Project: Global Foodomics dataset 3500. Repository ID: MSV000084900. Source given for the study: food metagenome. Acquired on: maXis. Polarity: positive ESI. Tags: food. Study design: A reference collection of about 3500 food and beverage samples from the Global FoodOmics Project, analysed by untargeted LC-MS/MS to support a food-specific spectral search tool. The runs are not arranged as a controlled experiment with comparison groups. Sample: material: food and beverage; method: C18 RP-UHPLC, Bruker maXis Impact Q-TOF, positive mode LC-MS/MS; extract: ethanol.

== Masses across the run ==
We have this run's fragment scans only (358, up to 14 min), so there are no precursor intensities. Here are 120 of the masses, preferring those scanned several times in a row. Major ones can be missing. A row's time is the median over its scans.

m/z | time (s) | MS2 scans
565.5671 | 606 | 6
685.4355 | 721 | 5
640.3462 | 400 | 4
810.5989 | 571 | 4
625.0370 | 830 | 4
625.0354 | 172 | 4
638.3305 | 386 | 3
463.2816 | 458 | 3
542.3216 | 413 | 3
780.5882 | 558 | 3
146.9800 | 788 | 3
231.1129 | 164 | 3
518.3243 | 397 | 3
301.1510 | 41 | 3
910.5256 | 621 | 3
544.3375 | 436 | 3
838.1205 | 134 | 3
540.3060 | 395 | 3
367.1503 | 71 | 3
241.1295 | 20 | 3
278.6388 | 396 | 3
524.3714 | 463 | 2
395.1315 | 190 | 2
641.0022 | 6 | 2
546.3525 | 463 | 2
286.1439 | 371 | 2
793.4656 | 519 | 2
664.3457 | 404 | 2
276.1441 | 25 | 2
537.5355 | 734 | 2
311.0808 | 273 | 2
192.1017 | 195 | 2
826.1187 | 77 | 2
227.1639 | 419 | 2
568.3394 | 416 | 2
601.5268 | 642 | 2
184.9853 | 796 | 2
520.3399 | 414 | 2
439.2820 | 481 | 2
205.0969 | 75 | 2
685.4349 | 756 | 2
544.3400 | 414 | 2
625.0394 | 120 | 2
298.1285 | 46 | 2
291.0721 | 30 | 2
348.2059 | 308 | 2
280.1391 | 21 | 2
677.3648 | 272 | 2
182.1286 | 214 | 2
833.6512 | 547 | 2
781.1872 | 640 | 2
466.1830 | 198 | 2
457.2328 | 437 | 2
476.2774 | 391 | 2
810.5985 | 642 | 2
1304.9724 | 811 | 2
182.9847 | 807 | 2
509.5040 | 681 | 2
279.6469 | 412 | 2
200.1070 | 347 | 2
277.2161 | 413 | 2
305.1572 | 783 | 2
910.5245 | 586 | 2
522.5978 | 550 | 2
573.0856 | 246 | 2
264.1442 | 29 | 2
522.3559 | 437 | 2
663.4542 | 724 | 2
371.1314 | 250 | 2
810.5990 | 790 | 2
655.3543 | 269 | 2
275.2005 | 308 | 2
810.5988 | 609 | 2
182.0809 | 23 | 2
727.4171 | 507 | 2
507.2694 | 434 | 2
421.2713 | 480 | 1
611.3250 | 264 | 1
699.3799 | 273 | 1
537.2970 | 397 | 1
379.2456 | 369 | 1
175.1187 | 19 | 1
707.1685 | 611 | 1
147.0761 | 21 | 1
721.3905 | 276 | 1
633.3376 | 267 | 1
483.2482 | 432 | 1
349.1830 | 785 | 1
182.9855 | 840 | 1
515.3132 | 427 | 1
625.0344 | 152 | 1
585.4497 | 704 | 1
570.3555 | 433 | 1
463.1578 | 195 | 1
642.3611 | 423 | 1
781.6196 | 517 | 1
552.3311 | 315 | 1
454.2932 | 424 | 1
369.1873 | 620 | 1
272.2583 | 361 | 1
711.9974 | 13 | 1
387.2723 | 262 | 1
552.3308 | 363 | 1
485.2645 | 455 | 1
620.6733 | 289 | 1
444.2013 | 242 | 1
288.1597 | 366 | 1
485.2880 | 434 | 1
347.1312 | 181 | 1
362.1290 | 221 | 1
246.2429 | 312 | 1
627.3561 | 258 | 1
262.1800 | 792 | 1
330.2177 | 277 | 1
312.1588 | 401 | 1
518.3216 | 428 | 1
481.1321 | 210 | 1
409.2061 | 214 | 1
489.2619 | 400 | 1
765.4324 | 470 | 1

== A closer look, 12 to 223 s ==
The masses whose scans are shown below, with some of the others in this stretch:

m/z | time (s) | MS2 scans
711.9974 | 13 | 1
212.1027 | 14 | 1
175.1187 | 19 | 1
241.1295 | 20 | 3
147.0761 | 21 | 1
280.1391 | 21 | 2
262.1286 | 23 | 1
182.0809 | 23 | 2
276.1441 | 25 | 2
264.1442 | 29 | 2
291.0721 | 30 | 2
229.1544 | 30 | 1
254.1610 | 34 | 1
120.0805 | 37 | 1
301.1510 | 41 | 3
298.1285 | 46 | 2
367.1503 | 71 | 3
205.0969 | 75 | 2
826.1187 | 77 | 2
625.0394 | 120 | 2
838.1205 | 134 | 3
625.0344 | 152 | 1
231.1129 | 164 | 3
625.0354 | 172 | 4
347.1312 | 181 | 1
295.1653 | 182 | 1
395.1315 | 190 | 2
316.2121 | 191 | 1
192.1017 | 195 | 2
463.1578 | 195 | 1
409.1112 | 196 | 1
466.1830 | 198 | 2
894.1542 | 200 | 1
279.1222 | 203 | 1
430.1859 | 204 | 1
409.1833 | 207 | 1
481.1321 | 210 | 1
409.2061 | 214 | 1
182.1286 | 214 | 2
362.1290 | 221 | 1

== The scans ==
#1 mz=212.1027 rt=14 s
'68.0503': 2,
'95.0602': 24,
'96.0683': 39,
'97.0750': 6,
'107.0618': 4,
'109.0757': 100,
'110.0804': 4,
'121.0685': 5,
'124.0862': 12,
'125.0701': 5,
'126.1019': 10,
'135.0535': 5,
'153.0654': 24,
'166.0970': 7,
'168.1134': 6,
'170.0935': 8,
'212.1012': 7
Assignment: Likely N-Acetyl-3-methylhistidine, CC(=O)NC(Cc1cncn1C)C(=O)O (C9H13N3O3, [M+H]+).
Peak formulas, by exact mass:
  212.1012 C9H14N3O3+ (precursor)
  168.1134 C8H14N3O+ loss of CO2
  166.0970 C8H12N3O+ loss of CH2O2
  153.0654 C7H9N2O2+ loss of C2H5NO
  126.1019 C6H12N3+ loss of C3H2O3
  125.0701 C6H9N2O+ loss of C3H5NO2
  124.0862 C6H10N3+ loss of C3H4O3
  109.0757 C6H9N2+
  97.0750 C5H9N2+
  95.0602 C5H7N2+
Possible structures for C9H13N3O3 [M+H]+ (probability):
  0.78 N-Acetyl-3-methylhistidine, CC(=O)NC(Cc1cncn1C)C(=O)O
  0.03 N-Acetyl-1-methyl-histidine, CC(=O)NC(Cc1cn(C)cn1)C(=O)O
  0.19 none of these

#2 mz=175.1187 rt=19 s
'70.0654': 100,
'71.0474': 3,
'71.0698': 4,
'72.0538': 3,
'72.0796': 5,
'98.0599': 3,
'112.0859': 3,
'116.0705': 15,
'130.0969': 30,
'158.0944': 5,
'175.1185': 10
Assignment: Likely Arginine, NC(N)=NCCCC(N)C(=O)O (C6H14N4O2, [M+H]+). Likely class: Carboxylic acids and derivatives.
Peak formulas, by exact mass:
  175.1185 C6H15N4O2+ (precursor)
  130.0969 C5H12N3O+ loss of CH3NO
  116.0705 C5H10NO2+ loss of CH5N3
  70.0654 C4H8N+
Possible structures for C6H14N4O2 [M+H]+ (probability):
  0.85 Arginine, NC(N)=NCCCC(N)C(=O)O
  0.15 none of these

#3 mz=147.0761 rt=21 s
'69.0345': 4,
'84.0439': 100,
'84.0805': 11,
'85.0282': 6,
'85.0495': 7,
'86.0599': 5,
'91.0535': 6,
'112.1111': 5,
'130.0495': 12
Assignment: Likely Glutamine, NC(=O)CCC(N)C(=O)O (C5H10N2O3, [M+H]+).
Peak formulas, by exact mass:
  130.0495 C5H8NO3+ loss of NH3
  86.0599 C4H8NO+ loss of CH3NO2
  85.0282 C4H5O2+ loss of CH6N2O
  84.0439 C4H6NO+ loss of CH5NO2
Possible structures for C5H10N2O3 [M+H]+ (probability):
  0.86 Glutamine, NC(=O)CCC(N)C(=O)O
  0.14 none of these

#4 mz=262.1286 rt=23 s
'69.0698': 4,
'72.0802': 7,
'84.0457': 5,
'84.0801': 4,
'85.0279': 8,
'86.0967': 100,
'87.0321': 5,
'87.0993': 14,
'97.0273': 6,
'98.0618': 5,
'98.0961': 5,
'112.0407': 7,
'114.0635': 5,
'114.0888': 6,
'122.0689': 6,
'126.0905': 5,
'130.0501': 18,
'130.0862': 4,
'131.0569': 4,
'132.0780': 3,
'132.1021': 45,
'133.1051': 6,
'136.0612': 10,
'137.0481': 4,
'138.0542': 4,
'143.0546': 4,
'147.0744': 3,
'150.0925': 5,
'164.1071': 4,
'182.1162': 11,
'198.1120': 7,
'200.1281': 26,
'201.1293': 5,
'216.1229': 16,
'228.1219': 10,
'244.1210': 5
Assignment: Ion C11H20NO6+, likely [M+H]+ of C11H19NO6; structure open.
Peak formulas, by exact mass:
  216.1229 C10H18NO4+ loss of CH2O2
  200.1281 C10H18NO3+ loss of CH2O3
  198.1120 C10H16NO3+ loss of CH2O2 + H2O
  164.1071 C10H14NO+
  136.0612 C4H10NO4+
  132.1021 C6H14NO2+
  130.0501 C5H8NO3+
  126.0905 C7H12NO+
  98.0961 C6H12N+
  97.0273 C5H5O2+
  86.0967 C5H12N+
  85.0279 C4H5O2+
  72.0802 C4H10N+

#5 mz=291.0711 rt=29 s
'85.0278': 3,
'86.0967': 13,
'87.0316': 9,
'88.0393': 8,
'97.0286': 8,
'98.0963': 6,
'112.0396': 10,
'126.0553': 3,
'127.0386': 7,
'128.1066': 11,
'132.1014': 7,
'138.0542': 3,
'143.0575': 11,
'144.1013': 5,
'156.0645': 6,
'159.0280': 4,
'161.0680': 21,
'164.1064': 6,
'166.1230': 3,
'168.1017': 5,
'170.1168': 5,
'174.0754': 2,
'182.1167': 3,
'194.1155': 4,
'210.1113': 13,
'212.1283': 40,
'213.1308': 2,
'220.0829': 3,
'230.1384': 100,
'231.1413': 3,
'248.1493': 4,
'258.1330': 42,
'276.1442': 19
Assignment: The ion is C10H12N4NaO5+. Much of the strong signal is not assigned to this ion.

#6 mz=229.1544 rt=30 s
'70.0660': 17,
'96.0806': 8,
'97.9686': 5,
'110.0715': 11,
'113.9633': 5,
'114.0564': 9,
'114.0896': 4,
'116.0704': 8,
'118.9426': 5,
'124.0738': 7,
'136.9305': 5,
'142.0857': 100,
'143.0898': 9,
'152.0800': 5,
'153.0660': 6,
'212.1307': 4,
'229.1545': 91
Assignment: Likely Tmap, CC(C(=O)N1CCCC1C(=O)[O-])[N+](C)(C)C (C11H21N2O3, [M]+). This scan alone may not settle the call.
Peak formulas, by exact mass:
  229.1545 C11H21N2O3+ (precursor)
  142.0857 C7H12NO2+ loss of C4H9NO
  116.0704 C5H10NO2+
  96.0806 C6H10N+
  70.0660 C4H8N+ pyrrolinium (proline/pyrrolidine immonium)
Possible structures for C11H20N2O3 [M]+ (probability):
  0.73 Tmap, CC(C(=O)N1CCCC1C(=O)[O-])[N+](C)(C)C
  0.27 none of these

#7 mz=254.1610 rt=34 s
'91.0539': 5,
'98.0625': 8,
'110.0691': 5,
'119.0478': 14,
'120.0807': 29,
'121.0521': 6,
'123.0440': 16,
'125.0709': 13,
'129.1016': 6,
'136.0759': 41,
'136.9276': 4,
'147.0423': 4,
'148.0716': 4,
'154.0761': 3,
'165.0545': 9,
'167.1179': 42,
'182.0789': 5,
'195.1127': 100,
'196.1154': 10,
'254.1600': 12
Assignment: [M+H]+ of C11H19N5O2; a weak lead is Verpacamide A, NC(N)=NCCCC1NC(=O)C2CCCN2C1=O or something close to it.
Peak formulas, by exact mass:
  254.1600 C11H20N5O2+ (precursor)
  195.1127 C10H15N2O2+ loss of CH5N3
  167.1179 C9H15N2O+ loss of C2H5N3O
  136.0759 C8H10NO+
  129.1016 C6H13N2O+
  125.0709 C6H9N2O+
  123.0440 C7H7O2+
  120.0807 C8H10N+
  119.0478 C6H5N3+•
  91.0539 C7H7+

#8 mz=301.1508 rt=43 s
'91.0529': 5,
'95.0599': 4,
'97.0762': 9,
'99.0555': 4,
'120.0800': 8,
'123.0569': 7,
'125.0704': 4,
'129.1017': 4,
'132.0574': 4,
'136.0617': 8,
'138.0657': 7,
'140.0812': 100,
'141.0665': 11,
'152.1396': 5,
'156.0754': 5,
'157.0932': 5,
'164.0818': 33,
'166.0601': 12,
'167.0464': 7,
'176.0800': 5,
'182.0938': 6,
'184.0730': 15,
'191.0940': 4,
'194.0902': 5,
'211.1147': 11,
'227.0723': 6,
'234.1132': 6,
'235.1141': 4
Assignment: Ion formula probably C12H21N4O5+.
Peak formulas, by exact mass:
  166.0601 C7H8N3O2+
  164.0818 C8H10N3O+
  141.0665 C6H9N2O2+
  140.0812 C6H10N3O+
  138.0657 C6H8N3O+
  129.1017 C6H13N2O+
  120.0800 C8H10N+
  97.0762 C5H9N2+

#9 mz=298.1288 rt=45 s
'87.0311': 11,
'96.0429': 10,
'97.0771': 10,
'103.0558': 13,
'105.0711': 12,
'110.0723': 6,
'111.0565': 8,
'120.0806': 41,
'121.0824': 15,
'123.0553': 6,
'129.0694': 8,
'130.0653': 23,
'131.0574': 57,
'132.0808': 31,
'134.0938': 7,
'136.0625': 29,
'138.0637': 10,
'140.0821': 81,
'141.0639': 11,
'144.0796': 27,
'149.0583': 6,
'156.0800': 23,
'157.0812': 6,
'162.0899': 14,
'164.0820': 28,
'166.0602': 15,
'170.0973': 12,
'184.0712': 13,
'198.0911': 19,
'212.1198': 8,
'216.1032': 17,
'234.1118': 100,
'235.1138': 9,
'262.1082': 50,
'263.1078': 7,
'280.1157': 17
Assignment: Ion C14H20NO6+, likely [M+H]+ of C14H19NO6; structure open. This scan alone may not settle the call.
Peak formulas, by exact mass:
  234.1118 C13H16NO3+ loss of CH2O2 + H2O
  198.0911 C13H12NO+
  156.0800 C11H10N+
  132.0808 C9H10N+
  130.0653 C9H8N+
  129.0694 C10H9+
  120.0806 C8H10N+
Possible structures for C14H19NO6 [M+H]+ (probability):
  0.25 O=C(O)C(Cc1ccccc1)NCC1(O)OCC(O)C1O
  0.05 O=CC(NC(Cc1ccccc1)C(=O)O)C(O)C(O)CO (in silico)
  0.70 none of these

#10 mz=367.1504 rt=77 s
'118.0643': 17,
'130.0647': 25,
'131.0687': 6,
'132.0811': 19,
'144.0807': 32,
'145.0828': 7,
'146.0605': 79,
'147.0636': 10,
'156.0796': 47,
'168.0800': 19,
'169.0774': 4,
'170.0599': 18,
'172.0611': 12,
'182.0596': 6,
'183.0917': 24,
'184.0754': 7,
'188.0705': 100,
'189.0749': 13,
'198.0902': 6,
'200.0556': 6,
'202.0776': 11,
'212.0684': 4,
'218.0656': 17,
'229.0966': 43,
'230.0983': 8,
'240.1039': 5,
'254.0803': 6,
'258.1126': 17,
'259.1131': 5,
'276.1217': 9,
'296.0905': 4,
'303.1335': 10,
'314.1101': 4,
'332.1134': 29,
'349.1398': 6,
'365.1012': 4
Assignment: Likely 1-beta-D-Glucopyranosyl-L-tryptophan, NC(Cc1cn(C2OC(CO)C(O)C(O)C2O)c2ccccc12)C(=O)O (C17H22N2O7, [M+H]+). Likely class: Nucleoside and nucleotide analogues.
Peak formulas, by exact mass:
  349.1398 C17H21N2O6+ loss of H2O
  332.1134 C17H18NO6+ loss of H2O + NH3
  303.1335 C16H19N2O4+ loss of CH2O2 + H2O
  296.0905 C17H14NO4+
  258.1126 C15H16NO3+
  254.0803 C15H12NO3+
  229.0966 C13H13N2O2+
  218.0656 C8H12NO6+
  202.0776 C16H10+•
  200.0556 C8H10NO5+
  198.0902 C13H12NO+
  188.0705 C11H10NO2+
  184.0754 C12H10NO+
  183.0917 C12H11N2+
  182.0596 C12H8NO+
  172.0611 C7H10NO4+
  170.0599 C11H8NO+
  168.0800 C12H10N+
  146.0605 C9H8NO+
  144.0807 C10H10N+
  132.0811 C9H10N+
  130.0647 C9H8N+ indolylmethyl (quinolinium)
  118.0643 C8H8N+
Possible structures for C17H22N2O7 [M+H]+ (probability):
  0.71 1-beta-D-Glucopyranosyl-L-tryptophan, NC(Cc1cn(C2OC(CO)C(O)C(O)C2O)c2ccccc12)C(=O)O
  0.09 Tryptophan 2-C-mannoside, NC(Cc1c(C2OC(CO)C(O)C(O)C2O)[nH]c2ccccc12)C(=O)O
  0.20 none of these

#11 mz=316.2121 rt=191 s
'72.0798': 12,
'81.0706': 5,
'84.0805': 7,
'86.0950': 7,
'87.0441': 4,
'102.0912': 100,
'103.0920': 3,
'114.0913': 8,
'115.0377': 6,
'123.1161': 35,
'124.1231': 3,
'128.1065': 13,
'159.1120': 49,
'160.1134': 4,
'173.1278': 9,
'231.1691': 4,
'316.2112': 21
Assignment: Ion C16H30NO5+, likely [M+H]+ of C16H29NO5; structure open. This scan alone may not settle the call.
Peak formulas, by exact mass:
  316.2112 C16H30NO5+ (precursor)
  128.1065 C7H14NO+
  123.1161 C9H15+
  114.0913 C6H12NO+
  102.0912 C5H12NO+
  87.0441 C4H7O2+
  84.0805 C5H10N+
  81.0706 C6H9+
  72.0798 C4H10N+
Possible structures for C16H29NO5 [M+H]+ (probability):
  0.09 COC(=O)CCC(=O)OCCN1C(C)(C)CC(O)CC1(C)C
  0.03 CC1(C)CC(OC(=O)CCCC(=O)O)CC(C)(C)N1CCO (in silico)
  0.88 none of these

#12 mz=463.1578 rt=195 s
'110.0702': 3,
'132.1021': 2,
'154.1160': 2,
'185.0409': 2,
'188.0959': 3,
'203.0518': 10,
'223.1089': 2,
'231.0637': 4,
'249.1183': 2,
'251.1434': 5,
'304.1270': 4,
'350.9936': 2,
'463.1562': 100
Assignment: Ion formula probably C21H28NaO10+.
Peak formulas, by exact mass:
  463.1562 C21H28NaO10+ (precursor)
  304.1270 C15H21NaO5+•
  251.1434 C18H19O+
  223.1089 C14H16NaO+
  203.0518 C6H12NaO6+
  185.0409 C6H10NaO5+

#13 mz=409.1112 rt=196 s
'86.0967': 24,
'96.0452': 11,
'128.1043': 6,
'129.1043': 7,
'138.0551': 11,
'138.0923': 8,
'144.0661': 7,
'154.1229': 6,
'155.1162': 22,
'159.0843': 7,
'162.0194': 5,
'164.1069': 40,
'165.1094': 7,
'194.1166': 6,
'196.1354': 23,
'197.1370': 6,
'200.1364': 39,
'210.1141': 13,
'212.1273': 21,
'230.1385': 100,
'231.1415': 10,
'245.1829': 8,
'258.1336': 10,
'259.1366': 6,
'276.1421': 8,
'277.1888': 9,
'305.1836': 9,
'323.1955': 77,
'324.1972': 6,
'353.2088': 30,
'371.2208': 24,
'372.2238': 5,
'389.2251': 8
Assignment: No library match. Formula: undetermined. Small ions: 164.1069 C10H14NO+, 154.1229 C9H16NO+, 138.0551 C7H8NO2+, 86.0967 C5H12N+.

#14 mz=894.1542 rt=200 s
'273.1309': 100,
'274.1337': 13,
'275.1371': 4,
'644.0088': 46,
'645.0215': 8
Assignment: Ion C27H43N7O19P3S+, likely [M+H]+ of C27H42N7O19P3S; structure open.

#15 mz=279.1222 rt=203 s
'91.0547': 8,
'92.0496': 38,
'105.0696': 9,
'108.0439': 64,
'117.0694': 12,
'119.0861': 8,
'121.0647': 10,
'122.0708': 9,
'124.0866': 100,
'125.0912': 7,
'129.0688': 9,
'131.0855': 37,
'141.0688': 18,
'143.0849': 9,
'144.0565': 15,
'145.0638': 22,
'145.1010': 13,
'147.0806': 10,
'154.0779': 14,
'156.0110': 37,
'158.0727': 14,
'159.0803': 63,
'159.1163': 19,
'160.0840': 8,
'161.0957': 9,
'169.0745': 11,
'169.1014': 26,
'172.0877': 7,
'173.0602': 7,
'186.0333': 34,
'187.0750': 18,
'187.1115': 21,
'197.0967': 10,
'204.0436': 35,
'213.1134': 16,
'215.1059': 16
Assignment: Ion formula probably C15H19O5+.

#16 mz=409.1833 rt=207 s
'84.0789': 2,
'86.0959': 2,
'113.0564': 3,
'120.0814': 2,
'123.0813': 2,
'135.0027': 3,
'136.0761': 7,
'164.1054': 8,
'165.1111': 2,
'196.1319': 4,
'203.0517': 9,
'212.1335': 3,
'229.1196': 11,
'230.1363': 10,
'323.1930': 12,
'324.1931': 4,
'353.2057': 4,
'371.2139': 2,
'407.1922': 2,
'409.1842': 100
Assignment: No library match. Formula: undetermined. Losses from the precursor: C6H12O6 to 229.1196. Small ions: 86.0959 C5H12N+.

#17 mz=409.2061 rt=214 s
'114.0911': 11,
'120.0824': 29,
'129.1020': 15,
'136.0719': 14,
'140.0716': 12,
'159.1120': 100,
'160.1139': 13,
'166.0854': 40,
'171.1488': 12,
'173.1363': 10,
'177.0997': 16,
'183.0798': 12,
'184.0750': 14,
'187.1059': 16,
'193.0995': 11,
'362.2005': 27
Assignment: Ion formula probably C17H30N4NaO6+. This ion alone may not settle the call.
Peak formulas, by exact mass:
  187.1059 C6H16N2NaO3+
  184.0750 C12H10NO+
  183.0798 C13H11O+
  177.0997 C8H14N2NaO+
  171.1488 C9H19N2O+
  166.0854 C9H12NO2+
  159.1120 C7H15N2O2+
  136.0719 C3H10N3O3+
  129.1020 C6H13N2O+
  114.0911 C6H12NO+

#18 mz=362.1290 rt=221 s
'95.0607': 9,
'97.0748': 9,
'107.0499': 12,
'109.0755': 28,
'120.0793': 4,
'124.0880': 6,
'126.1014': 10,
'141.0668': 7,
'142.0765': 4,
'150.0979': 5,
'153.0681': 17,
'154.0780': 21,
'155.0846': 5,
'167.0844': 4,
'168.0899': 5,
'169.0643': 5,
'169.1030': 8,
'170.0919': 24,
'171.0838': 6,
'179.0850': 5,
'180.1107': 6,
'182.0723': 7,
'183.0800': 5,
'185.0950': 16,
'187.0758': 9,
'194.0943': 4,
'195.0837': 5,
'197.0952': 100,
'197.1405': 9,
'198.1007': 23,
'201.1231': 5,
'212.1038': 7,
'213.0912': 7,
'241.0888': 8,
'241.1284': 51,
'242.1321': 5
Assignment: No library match. Formula: undetermined. Small ions: 170.0919 C7H12N3O2+, 109.0755 C6H9N2+, 95.0607 C5H7N2+.

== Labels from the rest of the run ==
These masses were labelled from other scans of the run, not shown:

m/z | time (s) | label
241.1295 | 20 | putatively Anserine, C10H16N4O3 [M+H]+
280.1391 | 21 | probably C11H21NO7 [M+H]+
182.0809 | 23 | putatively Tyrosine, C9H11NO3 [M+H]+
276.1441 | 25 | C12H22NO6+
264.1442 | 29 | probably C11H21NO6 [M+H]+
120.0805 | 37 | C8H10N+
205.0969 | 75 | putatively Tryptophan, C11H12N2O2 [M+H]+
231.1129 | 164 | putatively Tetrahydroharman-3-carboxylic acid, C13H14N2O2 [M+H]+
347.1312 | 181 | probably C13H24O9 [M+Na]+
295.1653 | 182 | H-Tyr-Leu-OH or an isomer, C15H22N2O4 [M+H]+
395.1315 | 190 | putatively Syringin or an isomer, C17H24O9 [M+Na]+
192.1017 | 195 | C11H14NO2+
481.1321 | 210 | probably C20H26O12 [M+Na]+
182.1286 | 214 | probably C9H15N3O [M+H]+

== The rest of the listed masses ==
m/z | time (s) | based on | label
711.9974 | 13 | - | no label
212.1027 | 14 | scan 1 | likely N-Acetyl-3-methylhistidine, C9H13N3O3 [M+H]+
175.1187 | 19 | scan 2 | likely Arginine, C6H14N4O2 [M+H]+
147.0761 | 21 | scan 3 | likely Glutamine, C5H10N2O3 [M+H]+
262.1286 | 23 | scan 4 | probably C11H19NO6 [M+H]+
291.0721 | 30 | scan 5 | probably C10H12N4NaO5+ (the spectrum may be mixed)
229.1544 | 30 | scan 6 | likely Tmap, C11H21N2O3 [M]+
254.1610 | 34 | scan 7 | tentatively Verpacamide A or an isomer, C11H19N5O2 [M+H]+
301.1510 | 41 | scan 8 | tentatively C12H21N4O5+
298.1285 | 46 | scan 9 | probably C14H19NO6 [M+H]+
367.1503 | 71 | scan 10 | likely 1-beta-D-Glucopyranosyl-L-tryptophan, C17H22N2O7 [M+H]+
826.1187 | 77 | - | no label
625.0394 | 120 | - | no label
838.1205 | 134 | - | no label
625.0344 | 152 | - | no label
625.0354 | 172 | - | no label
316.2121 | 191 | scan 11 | probably C16H29NO5 [M+H]+
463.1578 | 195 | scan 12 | tentatively C21H28NaO10+
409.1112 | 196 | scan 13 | no label
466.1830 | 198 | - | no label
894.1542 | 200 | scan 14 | probably C27H42N7O19P3S [M+H]+
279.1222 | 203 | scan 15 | tentatively C15H19O5+
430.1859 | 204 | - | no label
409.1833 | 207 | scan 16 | no label
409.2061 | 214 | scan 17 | tentatively C17H30N4NaO6+
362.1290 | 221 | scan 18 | no label